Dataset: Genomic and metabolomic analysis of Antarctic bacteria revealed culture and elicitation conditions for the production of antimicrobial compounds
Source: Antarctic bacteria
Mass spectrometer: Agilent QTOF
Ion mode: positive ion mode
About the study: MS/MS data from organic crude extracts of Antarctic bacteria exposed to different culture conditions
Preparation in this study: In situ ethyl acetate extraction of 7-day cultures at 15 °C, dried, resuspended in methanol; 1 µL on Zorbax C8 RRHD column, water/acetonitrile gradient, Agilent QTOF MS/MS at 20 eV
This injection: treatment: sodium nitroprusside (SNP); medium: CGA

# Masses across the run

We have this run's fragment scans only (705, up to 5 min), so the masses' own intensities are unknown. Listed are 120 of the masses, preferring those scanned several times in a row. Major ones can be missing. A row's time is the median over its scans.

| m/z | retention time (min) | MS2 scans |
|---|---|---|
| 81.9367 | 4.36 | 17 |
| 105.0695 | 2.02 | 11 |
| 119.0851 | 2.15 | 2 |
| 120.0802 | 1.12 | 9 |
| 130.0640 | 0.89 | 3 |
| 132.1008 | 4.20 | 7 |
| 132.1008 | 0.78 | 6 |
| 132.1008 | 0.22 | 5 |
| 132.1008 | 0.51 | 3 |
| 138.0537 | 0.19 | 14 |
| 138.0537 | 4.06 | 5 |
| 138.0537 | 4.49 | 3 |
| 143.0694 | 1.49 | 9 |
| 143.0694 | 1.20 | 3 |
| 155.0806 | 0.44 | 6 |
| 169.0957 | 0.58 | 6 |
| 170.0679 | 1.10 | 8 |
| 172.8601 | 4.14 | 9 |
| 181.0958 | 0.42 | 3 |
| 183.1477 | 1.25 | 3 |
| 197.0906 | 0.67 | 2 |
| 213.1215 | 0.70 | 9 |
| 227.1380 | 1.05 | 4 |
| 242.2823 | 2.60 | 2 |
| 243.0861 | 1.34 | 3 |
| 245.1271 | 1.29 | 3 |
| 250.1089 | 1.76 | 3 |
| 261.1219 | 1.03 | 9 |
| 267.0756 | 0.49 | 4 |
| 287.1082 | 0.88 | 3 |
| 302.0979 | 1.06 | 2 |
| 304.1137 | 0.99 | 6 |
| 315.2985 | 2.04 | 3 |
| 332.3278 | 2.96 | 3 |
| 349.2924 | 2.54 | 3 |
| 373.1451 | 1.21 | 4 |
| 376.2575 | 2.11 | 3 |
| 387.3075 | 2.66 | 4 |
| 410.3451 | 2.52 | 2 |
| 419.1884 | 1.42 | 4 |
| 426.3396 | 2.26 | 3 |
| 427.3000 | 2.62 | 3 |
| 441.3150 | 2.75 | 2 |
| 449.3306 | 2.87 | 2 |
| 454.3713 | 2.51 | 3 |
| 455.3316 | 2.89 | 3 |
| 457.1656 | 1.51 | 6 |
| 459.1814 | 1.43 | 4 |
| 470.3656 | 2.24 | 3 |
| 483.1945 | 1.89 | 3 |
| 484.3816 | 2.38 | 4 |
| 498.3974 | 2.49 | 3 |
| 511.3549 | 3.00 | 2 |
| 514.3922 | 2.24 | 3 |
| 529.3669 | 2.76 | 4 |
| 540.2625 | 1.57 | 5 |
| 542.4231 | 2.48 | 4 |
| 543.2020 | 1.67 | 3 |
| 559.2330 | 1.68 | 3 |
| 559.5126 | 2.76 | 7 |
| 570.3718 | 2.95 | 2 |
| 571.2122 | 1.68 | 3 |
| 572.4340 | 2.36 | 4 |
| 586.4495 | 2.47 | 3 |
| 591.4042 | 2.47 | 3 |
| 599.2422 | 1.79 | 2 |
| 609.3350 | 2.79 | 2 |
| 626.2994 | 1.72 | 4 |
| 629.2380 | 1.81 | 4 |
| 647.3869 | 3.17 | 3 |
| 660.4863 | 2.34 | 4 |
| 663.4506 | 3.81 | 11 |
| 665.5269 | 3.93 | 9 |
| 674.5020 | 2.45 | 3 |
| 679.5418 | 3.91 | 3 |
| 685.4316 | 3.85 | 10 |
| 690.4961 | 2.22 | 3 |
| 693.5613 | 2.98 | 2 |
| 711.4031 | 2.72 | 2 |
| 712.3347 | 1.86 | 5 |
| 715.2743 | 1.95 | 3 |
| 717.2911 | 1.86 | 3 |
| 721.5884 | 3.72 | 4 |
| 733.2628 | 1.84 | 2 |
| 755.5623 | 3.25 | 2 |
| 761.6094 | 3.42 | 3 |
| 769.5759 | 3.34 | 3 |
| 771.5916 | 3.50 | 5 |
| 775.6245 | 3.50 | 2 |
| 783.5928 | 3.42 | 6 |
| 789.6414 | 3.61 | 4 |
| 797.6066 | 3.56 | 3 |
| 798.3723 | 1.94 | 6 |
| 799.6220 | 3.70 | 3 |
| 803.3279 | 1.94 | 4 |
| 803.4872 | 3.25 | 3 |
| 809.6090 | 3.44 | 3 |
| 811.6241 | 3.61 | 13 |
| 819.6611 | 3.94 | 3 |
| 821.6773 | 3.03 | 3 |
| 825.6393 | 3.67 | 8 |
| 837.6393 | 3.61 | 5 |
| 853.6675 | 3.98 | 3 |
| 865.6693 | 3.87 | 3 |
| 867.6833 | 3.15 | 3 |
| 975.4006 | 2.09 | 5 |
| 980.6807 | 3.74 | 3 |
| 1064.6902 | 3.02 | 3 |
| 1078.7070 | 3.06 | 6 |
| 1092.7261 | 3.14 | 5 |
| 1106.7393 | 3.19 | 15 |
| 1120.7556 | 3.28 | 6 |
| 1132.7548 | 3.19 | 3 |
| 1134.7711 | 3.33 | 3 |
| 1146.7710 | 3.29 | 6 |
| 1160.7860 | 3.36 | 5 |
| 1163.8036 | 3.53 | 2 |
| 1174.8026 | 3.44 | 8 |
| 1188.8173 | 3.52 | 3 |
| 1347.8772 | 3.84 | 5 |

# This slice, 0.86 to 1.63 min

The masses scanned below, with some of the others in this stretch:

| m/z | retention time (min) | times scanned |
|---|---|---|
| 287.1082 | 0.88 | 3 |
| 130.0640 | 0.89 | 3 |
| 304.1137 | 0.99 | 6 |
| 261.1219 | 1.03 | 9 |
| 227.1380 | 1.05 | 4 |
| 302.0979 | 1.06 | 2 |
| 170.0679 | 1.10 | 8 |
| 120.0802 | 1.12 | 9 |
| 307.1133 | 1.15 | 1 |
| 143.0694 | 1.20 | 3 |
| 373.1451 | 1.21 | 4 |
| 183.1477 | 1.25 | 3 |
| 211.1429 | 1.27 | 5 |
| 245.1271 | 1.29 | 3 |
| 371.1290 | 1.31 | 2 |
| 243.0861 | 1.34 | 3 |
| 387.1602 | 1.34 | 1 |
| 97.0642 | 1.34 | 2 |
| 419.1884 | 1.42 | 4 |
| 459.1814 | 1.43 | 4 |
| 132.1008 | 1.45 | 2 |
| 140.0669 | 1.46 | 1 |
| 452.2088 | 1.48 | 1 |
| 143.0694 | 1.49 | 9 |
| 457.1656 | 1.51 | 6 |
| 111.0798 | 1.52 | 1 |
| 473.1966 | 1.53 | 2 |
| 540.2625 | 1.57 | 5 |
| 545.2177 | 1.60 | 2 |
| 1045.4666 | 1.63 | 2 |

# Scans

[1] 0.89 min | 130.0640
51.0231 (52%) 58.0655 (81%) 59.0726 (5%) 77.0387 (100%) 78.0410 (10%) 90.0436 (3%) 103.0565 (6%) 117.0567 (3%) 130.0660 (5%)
The ion is C9H8N+.
Assigned peaks: m/z 51.0231 C4H3+; m/z 77.0387 C6H5+; m/z 130.0660 precursor

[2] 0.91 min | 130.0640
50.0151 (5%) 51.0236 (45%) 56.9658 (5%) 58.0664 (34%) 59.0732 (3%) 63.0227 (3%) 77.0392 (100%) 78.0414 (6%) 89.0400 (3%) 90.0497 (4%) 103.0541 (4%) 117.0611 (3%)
The ion is C9H8N+.
Assigned peaks: m/z 51.0236 C4H3+; m/z 77.0392 C6H5+; m/z 103.0541 C8H7+

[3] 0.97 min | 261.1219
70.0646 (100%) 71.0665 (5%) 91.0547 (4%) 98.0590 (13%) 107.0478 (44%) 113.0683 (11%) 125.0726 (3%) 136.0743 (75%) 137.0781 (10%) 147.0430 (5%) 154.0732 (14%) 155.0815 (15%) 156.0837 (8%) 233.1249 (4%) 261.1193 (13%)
C14H16N2O3, seen as [M+H]+. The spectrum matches cyclo(tyrosyl-prolyl), C1(=O)C(Cc2ccc(O)cc2)N=C(O)C2CCCN12 (MSI level 2). Belongs to Carboxylic acids and derivatives.
Assigned peaks: m/z 70.0646 C4H8N+ pyrrolinium (proline/pyrrolidine immonium); m/z 98.0590 C5H8NO+; m/z 107.0478 C7H7O+ hydroxybenzyl; m/z 136.0743 C8H10NO+ tyrosine immonium; m/z 147.0430 C9H7O2+; m/z 155.0815 C7H11N2O2+

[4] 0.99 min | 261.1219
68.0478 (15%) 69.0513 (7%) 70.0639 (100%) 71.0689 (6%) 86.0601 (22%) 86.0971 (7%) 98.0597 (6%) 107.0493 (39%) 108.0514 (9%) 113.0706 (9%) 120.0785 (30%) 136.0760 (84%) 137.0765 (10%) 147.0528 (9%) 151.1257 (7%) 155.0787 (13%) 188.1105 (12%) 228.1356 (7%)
Level 3: C14H16N2O3 | [M+H]+ | cyclo(tyrosyl-prolyl) or isomer | O=C1C(Cc2ccc(O)cc2)N=C(O)C2CCCN12. Class: Organic acids and derivatives > Carboxylic acids and derivatives.
Assigned peaks: m/z 70.0639 C4H8N+; m/z 98.0597 C5H8NO+; m/z 107.0493 C7H7O+; m/z 113.0706 C5H9N2O+; m/z 136.0760 C8H10NO+

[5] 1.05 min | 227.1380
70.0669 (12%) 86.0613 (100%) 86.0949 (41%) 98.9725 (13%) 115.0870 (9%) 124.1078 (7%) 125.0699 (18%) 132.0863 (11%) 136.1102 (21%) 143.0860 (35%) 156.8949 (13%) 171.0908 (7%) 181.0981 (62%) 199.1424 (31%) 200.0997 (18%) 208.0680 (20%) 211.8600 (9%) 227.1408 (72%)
The ion is C11H19N2O3+.
Chance of each structure for C11H18N2O3 [M+H]+: cyclo(L-Leu-L-4-Hyp), CC(C)CC1NC(=O)C2CC(O)CN2C1=O, p=38%; cyclo(2-Hydroxy-Pro-Leu), CC(C)CC1NC(=O)C2(O)CCCN2C1=O, p=5%; CCC(C)C1NC(=O)C2CC(O)CN2C1=O, p=3%; other, p=54%
Assigned peaks: m/z 86.0613 C4H8NO+; m/z 86.0949 C5H12N+; m/z 115.0870 C5H11N2O+; m/z 125.0699 C6H9N2O+; m/z 136.1102 C9H14N+; m/z 181.0981 C9H13N2O2+; m/z 199.1424 C10H19N2O2+; m/z 227.1408 precursor

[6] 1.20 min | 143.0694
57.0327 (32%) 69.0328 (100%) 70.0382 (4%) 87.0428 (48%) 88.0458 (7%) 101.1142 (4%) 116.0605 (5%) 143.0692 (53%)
The ion is C7H11O3+.
Chance of each structure: Glycidyl methacrylate, C=C(C)C(=O)OCC1CO1 as [M+H]+, p=28%; 3,3-dihydroxypropyl (E)-but-2-enoate, CC=CC(=O)OCCC(O)O as [M+H-H2O]+, p=6%; 1,3-dihydroxypropan-2-yl (Z)-but-2-enoate, CC=CC(=O)OC(CO)CO as [M+H-H2O]+, p=5%; 2,3-dihydroxypropyl 2-methylprop-2-enoate, C=C(C)C(=O)OCC(O)CO as [M+H-H2O]+, p=5%; 3,3-dihydroxypropyl 2-methylprop-2-enoate, C=C(C)C(=O)OCCC(O)O as [M+H-H2O]+, p=5%; other, p=51%
Assigned peaks: m/z 57.0327 C3H5O+; m/z 69.0328 C4H5O+; m/z 87.0428 C4H7O2+; m/z 143.0692 precursor

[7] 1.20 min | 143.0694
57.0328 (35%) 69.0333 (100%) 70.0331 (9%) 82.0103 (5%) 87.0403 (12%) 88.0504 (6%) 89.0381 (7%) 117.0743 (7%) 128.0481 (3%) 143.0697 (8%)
The ion is C7H11O3+.
Chance of each structure: Glycidyl methacrylate, C=C(C)C(=O)OCC1CO1 as [M+H]+, p=28%; 3,3-dihydroxypropyl (E)-but-2-enoate, CC=CC(=O)OCCC(O)O as [M+H-H2O]+, p=6%; 1,3-dihydroxypropan-2-yl (Z)-but-2-enoate, CC=CC(=O)OC(CO)CO as [M+H-H2O]+, p=5%; 2,3-dihydroxypropyl 2-methylprop-2-enoate, C=C(C)C(=O)OCC(O)CO as [M+H-H2O]+, p=5%; 3,3-dihydroxypropyl 2-methylprop-2-enoate, C=C(C)C(=O)OCCC(O)O as [M+H-H2O]+, p=5%; other, p=51%
Assigned peaks: m/z 57.0328 C3H5O+; m/z 69.0333 C4H5O+; m/z 89.0381 C7H5+; m/z 143.0697 precursor

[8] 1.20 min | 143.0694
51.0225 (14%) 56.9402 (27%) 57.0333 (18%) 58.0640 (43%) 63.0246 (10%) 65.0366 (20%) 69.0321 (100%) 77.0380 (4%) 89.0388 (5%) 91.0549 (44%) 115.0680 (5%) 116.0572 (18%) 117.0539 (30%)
Ion C7H11O3+, likely [M+H]+ of C7H10O3; structure open.
Chance of each structure for C7H10O3 [M+H]+: Glycidyl methacrylate, C=C(C)C(=O)OCC1CO1, p=43%; 2,3-dihydrofuran-3-yl propanoate, CCC(=O)OC1C=COC1, p=4%; other, p=53%
Assigned peaks: m/z 51.0225 C4H3+; m/z 57.0333 C3H5O+; m/z 69.0321 C4H5O+; m/z 89.0388 C7H5+; m/z 117.0539 C5H9O3+

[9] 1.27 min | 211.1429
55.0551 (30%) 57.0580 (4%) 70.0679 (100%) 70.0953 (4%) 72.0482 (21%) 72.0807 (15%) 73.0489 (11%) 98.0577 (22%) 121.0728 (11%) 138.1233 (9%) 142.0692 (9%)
Tentatively Cyclo(proline-leucine), CC(C)CC1NC(=O)C2CCCN2C1=O or a related isomer (C11H18N2O2, [M+H]+). Some main peaks are unassigned, so the spectrum may be mixed.

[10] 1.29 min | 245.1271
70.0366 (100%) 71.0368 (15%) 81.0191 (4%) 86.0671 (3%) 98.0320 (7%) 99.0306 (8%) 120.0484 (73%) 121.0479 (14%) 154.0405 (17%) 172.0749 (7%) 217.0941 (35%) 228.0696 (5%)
Best ion formula, uncertain: C14H17N2O2+. A better scan would help confirm this.

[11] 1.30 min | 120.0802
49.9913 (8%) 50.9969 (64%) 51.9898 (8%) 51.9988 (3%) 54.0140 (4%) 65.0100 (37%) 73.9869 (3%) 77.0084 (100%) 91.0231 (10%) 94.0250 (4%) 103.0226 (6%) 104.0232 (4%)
Best ion formula, uncertain: C8H10N+. A better scan would help confirm this. Some main peaks are unassigned, so the spectrum may be mixed.

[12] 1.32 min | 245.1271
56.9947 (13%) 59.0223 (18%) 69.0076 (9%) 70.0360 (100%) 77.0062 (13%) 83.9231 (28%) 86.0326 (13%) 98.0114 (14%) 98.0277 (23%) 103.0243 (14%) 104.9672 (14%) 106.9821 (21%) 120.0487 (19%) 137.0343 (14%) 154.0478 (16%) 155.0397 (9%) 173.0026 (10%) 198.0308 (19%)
Best ion formula, uncertain: C14H17N2O2+. A better scan would help confirm this. Some main peaks are unassigned, so the spectrum may be mixed.

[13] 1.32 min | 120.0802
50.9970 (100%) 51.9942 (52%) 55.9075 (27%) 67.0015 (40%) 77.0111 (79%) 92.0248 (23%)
Best ion formula, uncertain: C8H10N+. A better scan would help confirm this. Some main peaks are unassigned, so the spectrum may be mixed.

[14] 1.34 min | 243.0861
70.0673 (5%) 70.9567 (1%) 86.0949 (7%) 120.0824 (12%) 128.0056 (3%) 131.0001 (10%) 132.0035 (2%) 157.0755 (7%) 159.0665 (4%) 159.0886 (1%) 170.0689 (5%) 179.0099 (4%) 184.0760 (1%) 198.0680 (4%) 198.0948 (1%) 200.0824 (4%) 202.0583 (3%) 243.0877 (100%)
The ion is C12H11N4O2+. A better scan would help confirm this.

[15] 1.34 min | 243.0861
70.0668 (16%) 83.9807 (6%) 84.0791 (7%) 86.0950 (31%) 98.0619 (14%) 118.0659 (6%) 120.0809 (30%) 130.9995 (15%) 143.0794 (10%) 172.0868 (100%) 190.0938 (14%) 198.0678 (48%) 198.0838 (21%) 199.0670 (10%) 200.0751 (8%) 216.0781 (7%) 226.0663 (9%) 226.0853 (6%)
Small ions: 120.0809 C8H10N+, 86.0950 C5H12N+, 84.0791 C5H10N+. Often a marker: 120.0809 (phenylalanine immonium), 86.0950 (leucine or isoleucine immonium); isomers are possible.

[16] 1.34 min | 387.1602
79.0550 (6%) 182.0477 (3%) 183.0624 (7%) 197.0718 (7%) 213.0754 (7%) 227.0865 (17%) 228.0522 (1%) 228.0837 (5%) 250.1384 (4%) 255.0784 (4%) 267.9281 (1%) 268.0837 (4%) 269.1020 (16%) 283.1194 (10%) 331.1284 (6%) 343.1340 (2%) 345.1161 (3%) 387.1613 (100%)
Precursor loses C3H6 to 345.1161. Small ions: 79.0550 C6H7+. Candidate ion formulas, none certain: C17H27N2O6S+ 0.09.

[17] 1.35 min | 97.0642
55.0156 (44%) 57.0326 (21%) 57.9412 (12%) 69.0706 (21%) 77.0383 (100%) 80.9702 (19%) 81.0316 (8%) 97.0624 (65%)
Precursor loses CO to 69.0706. Small ions: 69.0706 C5H9+, 57.0326 C3H5O+.

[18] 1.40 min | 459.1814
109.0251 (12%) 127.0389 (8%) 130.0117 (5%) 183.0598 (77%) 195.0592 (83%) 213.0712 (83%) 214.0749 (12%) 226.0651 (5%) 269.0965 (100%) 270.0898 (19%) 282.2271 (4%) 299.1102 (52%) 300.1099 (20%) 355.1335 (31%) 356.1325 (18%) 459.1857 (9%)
Ion C19H32NaO11+, likely [M+Na]+ of C19H32O11; structure open. Class: Carboxylic acids and derivatives. A better scan would help confirm this.
Chance of each structure for C19H32O11 [M+Na]+: CC(O)CC(=O)OC(C)CC(=O)OC(C)CC(=O)OC(C)CC(=O)OCC(O)CO, p=35%; other, p=65%
Assigned peaks: m/z 109.0251 C4H6NaO2+; m/z 127.0389 C6H7O3+; m/z 269.0965 C11H18NaO6+; m/z 355.1335 C15H24NaO8+; m/z 459.1857 precursor

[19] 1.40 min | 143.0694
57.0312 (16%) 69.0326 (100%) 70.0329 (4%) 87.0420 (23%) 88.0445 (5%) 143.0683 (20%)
The ion is C7H11O3+. A better scan would help confirm this.
Chance of each structure: Glycidyl methacrylate, C=C(C)C(=O)OCC1CO1 as [M+H]+, p=18%; 1,3-dihydroxypropan-2-yl (Z)-but-2-enoate, CC=CC(=O)OC(CO)CO as [M+H-H2O]+, p=3%; other, p=79%
Assigned peaks: m/z 69.0326 C4H5O+; m/z 143.0683 precursor

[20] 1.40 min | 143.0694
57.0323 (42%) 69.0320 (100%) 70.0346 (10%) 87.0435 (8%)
The ion is C7H11O3+.
Chance of each structure: Glycidyl methacrylate, C=C(C)C(=O)OCC1CO1 as [M+H]+, p=28%; 3,3-dihydroxypropyl (E)-but-2-enoate, CC=CC(=O)OCCC(O)O as [M+H-H2O]+, p=6%; 1,3-dihydroxypropan-2-yl (Z)-but-2-enoate, CC=CC(=O)OC(CO)CO as [M+H-H2O]+, p=5%; 2,3-dihydroxypropyl 2-methylprop-2-enoate, C=C(C)C(=O)OCC(O)CO as [M+H-H2O]+, p=5%; 3,3-dihydroxypropyl 2-methylprop-2-enoate, C=C(C)C(=O)OCCC(O)O as [M+H-H2O]+, p=5%; other, p=51%
Assigned peaks: m/z 57.0323 C3H5O+; m/z 69.0320 C4H5O+; m/z 87.0435 C4H7O2+

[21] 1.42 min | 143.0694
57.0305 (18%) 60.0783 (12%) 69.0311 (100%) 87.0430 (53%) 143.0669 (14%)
The ion is C7H11O3+. A better scan would help confirm this. Some main peaks are unassigned, so the spectrum may be mixed.

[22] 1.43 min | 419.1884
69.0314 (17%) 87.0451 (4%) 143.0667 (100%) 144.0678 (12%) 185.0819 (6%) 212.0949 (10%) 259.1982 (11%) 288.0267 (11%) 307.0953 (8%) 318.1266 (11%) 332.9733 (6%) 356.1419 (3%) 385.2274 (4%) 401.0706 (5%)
Unassigned.

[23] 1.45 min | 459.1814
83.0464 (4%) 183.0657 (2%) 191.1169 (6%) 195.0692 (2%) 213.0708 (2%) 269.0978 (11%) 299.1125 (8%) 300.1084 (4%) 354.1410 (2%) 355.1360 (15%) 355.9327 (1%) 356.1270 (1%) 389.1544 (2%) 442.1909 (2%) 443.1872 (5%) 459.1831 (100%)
Ion C19H32NaO11+, likely [M+Na]+ of C19H32O11; structure open. Class: Carboxylic acids and derivatives. A better scan would help confirm this.
Chance of each structure for C19H32O11 [M+Na]+: CC(O)CC(=O)OC(C)CC(=O)OC(C)CC(=O)OC(C)CC(=O)OCC(O)CO, p=35%; other, p=65%
Assigned peaks: m/z 83.0464 C3H8NaO+; m/z 183.0657 C9H11O4+; m/z 269.0978 C11H18NaO6+; m/z 299.1125 C14H19O7+; m/z 459.1831 precursor

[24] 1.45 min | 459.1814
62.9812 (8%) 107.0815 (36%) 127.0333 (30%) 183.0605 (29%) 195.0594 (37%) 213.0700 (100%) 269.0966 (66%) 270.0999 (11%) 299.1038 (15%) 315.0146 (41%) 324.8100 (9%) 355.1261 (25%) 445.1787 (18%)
Ion C19H32NaO11+, likely [M+Na]+ of C19H32O11; structure open. A better scan would help confirm this.
Chance of each structure for C19H32O11 [M+Na]+: CC(O)CC(=O)OC(C)CC(=O)OC(C)CC(=O)OC(C)CC(=O)OCC(O)CO, p=35%; other, p=65%
Assigned peaks: m/z 183.0605 C7H12NaO4+; m/z 213.0700 C17H9+; m/z 269.0966 C11H18NaO6+

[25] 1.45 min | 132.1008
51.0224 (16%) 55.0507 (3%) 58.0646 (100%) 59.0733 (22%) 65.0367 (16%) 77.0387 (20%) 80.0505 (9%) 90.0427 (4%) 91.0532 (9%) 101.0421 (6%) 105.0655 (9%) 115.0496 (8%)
Ion C6H14NO2+, likely [M+H]+ of C6H13NO2; structure open.
Chance of each structure: Alanine betaine, CC(C(=O)[O-])[N+](C)(C)C as [M+H]+, p=29%; (2-methoxy-2-oxoethyl)-trimethylazanium, COC(=O)C[N+](C)(C)C as [M]+, p=7%; Beta-alanine betaine, C[N+](C)(C)CCC(=O)[O-] as [M+H]+, p=4%; (3-hydroxy-2-oxopropyl)-trimethylazanium, C[N+](C)(C)CC(=O)CO as [M]+, p=4%; other, p=56%
Assigned peaks: m/z 51.0224 C4H3+; m/z 58.0646 C3H8N+; m/z 65.0367 C5H5+; m/z 80.0505 C5H6N+

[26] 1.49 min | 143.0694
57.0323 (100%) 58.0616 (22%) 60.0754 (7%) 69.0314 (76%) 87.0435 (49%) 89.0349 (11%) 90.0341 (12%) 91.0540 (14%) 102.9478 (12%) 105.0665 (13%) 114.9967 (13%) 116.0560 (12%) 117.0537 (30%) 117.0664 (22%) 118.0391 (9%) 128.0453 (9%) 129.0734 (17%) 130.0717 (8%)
Ion C7H11O3+, likely [M+H]+ of C7H10O3; structure open.

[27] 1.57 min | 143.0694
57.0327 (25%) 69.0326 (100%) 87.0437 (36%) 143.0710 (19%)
The ion is C7H11O3+.
Chance of each structure: Glycidyl methacrylate, C=C(C)C(=O)OCC1CO1 as [M+H]+, p=28%; 3,3-dihydroxypropyl (E)-but-2-enoate, CC=CC(=O)OCCC(O)O as [M+H-H2O]+, p=6%; 1,3-dihydroxypropan-2-yl (Z)-but-2-enoate, CC=CC(=O)OC(CO)CO as [M+H-H2O]+, p=5%; 2,3-dihydroxypropyl 2-methylprop-2-enoate, C=C(C)C(=O)OCC(O)CO as [M+H-H2O]+, p=5%; 3,3-dihydroxypropyl 2-methylprop-2-enoate, C=C(C)C(=O)OCCC(O)O as [M+H-H2O]+, p=5%; other, p=51%
Assigned peaks: m/z 57.0327 C3H5O+; m/z 69.0326 C4H5O+; m/z 87.0437 C4H7O2+; m/z 143.0710 precursor

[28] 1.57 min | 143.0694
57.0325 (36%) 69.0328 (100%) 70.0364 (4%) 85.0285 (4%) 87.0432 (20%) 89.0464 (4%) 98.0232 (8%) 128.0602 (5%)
The ion is C7H11O3+.
Chance of each structure: Glycidyl methacrylate, C=C(C)C(=O)OCC1CO1 as [M+H]+, p=28%; 3,3-dihydroxypropyl (E)-but-2-enoate, CC=CC(=O)OCCC(O)O as [M+H-H2O]+, p=6%; 1,3-dihydroxypropan-2-yl (Z)-but-2-enoate, CC=CC(=O)OC(CO)CO as [M+H-H2O]+, p=5%; 2,3-dihydroxypropyl 2-methylprop-2-enoate, C=C(C)C(=O)OCC(O)CO as [M+H-H2O]+, p=5%; 3,3-dihydroxypropyl 2-methylprop-2-enoate, C=C(C)C(=O)OCCC(O)O as [M+H-H2O]+, p=5%; other, p=51%
Assigned peaks: m/z 57.0325 C3H5O+; m/z 69.0328 C4H5O+; m/z 85.0285 C4H5O2+; m/z 87.0432 C4H7O2+

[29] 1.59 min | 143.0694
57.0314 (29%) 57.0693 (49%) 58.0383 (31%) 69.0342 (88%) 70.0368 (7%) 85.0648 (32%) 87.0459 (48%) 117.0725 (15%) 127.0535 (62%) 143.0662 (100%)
Precursor loses C3H2O3 to 57.0693. Small ions: 57.0693 C4H9+.

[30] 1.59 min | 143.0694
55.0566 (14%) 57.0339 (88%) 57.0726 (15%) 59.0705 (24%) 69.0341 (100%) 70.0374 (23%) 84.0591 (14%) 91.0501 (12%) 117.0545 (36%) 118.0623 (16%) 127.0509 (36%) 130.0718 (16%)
The ion is C7H11O3+.
Chance of each structure: Glycidyl methacrylate, C=C(C)C(=O)OCC1CO1 as [M+H]+, p=19%; 1,3-dihydroxypropan-2-yl (Z)-but-2-enoate, CC=CC(=O)OC(CO)CO as [M+H-H2O]+, p=4%; other, p=77%
Assigned peaks: m/z 57.0339 C3H5O+; m/z 69.0341 C4H5O+; m/z 117.0545 C5H9O3+

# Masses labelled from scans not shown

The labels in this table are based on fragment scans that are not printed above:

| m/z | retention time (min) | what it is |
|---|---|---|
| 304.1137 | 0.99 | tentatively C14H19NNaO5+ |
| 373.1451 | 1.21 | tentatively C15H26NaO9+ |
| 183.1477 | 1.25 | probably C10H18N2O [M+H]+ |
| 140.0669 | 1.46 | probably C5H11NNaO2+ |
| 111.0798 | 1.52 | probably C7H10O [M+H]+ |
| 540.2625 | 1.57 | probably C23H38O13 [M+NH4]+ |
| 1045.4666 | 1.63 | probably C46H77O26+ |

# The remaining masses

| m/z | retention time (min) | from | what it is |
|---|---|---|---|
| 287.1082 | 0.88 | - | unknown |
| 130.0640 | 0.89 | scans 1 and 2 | C9H8N+ |
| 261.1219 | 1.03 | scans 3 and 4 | putatively cyclo(tyrosyl-prolyl), C14H16N2O3 [M+H]+ |
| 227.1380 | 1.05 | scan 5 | C11H19N2O3+ |
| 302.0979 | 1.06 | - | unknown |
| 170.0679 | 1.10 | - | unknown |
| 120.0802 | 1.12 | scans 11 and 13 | tentatively C8H10N+ (the spectrum may be mixed) |
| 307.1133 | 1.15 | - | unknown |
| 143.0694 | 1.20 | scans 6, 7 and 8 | probably C7H10O3 [M+H]+ |
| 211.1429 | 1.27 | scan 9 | tentatively Cyclo(proline-leucine) or an isomer, C11H18N2O2 [M+H]+ (the spectrum may be mixed) |
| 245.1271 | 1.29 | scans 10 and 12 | tentatively C14H17N2O2+ |
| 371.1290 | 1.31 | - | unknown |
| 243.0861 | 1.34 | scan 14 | probably C12H11N4O2+ |
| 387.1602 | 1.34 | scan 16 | unknown |
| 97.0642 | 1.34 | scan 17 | unknown |
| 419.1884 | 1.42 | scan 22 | unknown |
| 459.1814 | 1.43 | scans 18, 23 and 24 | probably C19H32O11 [M+Na]+ |
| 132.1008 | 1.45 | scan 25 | probably C6H13NO2 [M+H]+ |
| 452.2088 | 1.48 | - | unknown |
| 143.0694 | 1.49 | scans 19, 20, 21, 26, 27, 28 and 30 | probably C7H10O3 [M+H]+ |
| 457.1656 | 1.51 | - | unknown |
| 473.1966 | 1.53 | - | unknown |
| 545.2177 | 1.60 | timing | probably [M+Na]+ of the molecule that gives 540.2625 (C23H38O13) |

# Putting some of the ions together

- At 1.57 min, 2 masses probably come from one molecule, C23H38O13: 540.2625 [M+NH4]+ and 545.2177 [M+Na]+.